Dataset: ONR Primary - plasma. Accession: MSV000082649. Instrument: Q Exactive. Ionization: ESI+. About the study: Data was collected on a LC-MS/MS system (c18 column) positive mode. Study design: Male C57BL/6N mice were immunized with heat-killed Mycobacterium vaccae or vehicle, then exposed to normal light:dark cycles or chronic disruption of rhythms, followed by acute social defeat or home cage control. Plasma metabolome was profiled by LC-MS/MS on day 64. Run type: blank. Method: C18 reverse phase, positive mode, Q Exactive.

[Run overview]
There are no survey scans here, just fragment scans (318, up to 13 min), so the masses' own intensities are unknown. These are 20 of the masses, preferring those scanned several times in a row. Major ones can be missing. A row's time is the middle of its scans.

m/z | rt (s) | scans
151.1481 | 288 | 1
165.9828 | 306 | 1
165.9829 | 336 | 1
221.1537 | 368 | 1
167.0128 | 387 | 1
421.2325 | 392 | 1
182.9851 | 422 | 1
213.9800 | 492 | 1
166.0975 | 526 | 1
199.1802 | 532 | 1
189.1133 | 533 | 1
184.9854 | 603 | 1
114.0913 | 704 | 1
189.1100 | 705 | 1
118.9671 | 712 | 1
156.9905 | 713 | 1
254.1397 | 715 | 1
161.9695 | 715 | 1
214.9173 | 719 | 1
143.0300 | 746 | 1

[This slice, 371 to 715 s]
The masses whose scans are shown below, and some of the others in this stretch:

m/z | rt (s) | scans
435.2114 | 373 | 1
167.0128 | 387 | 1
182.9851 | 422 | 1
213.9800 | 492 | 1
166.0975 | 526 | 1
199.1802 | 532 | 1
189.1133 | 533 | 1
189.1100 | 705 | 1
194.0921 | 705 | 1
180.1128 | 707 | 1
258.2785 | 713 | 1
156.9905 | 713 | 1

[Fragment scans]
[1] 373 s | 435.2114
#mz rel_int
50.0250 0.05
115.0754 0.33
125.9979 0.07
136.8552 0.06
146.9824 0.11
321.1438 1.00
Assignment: Ion C18H37NaO8P+, likely [M+Na]+ of C18H37O8P; structure open. Confidence 0.96.
Ranked candidates for C18H37O8P [M+Na]+:
- 11% bis(2-butoxyethyl) 2-(4-oxobutoxy)ethyl phosphate, CCCCOCCOP(=O)(OCCOCCCC)OCCOCCCC=O
- 8% CCCCOCCOP(=O)(OCCOCCCC)OCCOC(=O)CCC (in silico)
- 3% CCCCOCCOP(=O)(OCCOCCCC)OCCOC(=O)C(C)C (in silico)
- 78% not listed
Peak assignments:
- 321.1438: C12H27NaO6P+ (loss of C6H10O2)
- 146.9824: C2H5NaO4P+
- 115.0754: C6H11O2+

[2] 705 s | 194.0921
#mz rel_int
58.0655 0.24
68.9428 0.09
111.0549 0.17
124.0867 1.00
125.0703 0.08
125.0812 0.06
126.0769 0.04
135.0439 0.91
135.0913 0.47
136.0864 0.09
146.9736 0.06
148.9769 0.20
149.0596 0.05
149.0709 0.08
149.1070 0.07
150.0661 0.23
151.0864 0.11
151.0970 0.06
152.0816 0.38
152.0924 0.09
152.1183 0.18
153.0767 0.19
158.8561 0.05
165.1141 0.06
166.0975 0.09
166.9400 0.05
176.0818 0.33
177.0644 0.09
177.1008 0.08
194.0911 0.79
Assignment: Best ion formula, uncertain: C9H12N3O2+. Confidence 0.77.
Peak assignments:
- 194.0911: precursor
- 176.0818: C9H10N3O+ (loss of H2O)
- 166.0975: C8H12N3O+ (loss of CO)
- 152.0816: C7H10N3O+ (loss of C2H2O)
- 151.0864: C8H11N2O+ (loss of HNCO)
- 150.0661: C7H8N3O+ (loss of C2H4O)
- 149.0709: C8H9N2O+ (loss of CH3NO)
- 136.0864: C7H10N3+ (loss of C2H2O2)
- 135.0913: C8H11N2+ (loss of CHNO2)
- 135.0439: C8H7O2+ (loss of CH5N3)
- 125.0703: C6H9N2O+ (loss of C3H3NO)
- 124.0867: C6H10N3+ (loss of C3H2O2)
- 111.0549: C5H7N2O+ (loss of C4H5NO)
- 58.0655: C3H8N+ (loss of C6H4N2O2)

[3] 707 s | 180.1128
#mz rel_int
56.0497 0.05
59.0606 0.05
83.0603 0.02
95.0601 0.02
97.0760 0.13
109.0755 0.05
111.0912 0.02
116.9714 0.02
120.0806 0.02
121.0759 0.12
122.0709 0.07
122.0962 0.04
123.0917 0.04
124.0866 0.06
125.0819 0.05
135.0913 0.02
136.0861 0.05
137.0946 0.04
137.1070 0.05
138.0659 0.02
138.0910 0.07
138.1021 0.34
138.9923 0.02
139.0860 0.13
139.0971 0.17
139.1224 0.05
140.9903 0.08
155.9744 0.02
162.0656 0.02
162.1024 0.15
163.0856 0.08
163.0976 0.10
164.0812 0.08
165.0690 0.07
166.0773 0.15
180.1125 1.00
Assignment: Composition C9H14N3O+; not identified further. Confidence 0.99.
Peak assignments:
- 180.1125: precursor
- 164.0812: C8H10N3O+ (loss of CH4)
- 163.0856: C9H11N2O+ (loss of NH3)
- 162.1024: C9H12N3+ (loss of H2O)
- 139.0860: C7H11N2O+ (loss of C2H3N)
- 138.1021: C7H12N3+ (loss of C2H2O)
- 138.0910: C8H12NO+ (loss of CH2N2)
- 138.0659: C6H8N3O+ (loss of C3H6)
- 137.1070: C8H13N2+ (loss of HNCO)
- 137.0946: C7H11N3+•
- 136.0861: C7H10N3+ (loss of C2H4O)
- 135.0913: C8H11N2+ (loss of CH3NO)
- 124.0866: C6H10N3+ (loss of C3H4O)
- 123.0917: C7H11N2+ (loss of C2H3NO)
- 122.0962: C8H12N+ (loss of CH2N2O)
- 122.0709: C6H8N3+ (loss of C3H6O)
- 121.0759: C7H9N2+ (loss of C2H5NO)
- 120.0806: C8H10N+ (loss of CH4N2O)
- 111.0912: C6H11N2+ (loss of C3H3NO)
- 109.0755: C6H9N2+ (loss of C3H5NO)
- 97.0760: C5H9N2+ (loss of C4H5NO)
- 95.0601: C5H7N2+ (loss of C4H7NO)
- 83.0603: C4H7N2+ (loss of C5H7NO)
- 59.0606: C2H7N2+ (loss of C7H7NO)
- 56.0497: C3H6N+ (loss of C6H8N2O)

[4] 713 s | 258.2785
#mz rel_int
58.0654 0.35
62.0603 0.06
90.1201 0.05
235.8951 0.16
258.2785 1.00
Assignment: Composition C16H36NO+; not identified further. Confidence 0.98.
Peak assignments:
- 258.2785: precursor
- 62.0603: C2H8NO+ (loss of C14H28)
- 58.0654: C3H8N+

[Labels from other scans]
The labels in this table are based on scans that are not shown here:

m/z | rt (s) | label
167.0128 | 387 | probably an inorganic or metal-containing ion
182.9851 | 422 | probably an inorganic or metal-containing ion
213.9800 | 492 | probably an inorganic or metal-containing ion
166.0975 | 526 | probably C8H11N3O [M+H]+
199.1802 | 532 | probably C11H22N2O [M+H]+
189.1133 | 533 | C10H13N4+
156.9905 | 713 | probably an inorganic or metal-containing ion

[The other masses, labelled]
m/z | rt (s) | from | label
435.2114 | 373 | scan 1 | probably C18H37O8P [M+Na]+
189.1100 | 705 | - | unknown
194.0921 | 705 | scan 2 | tentatively C9H12N3O2+
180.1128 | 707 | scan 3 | C9H14N3O+
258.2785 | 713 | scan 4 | C16H36NO+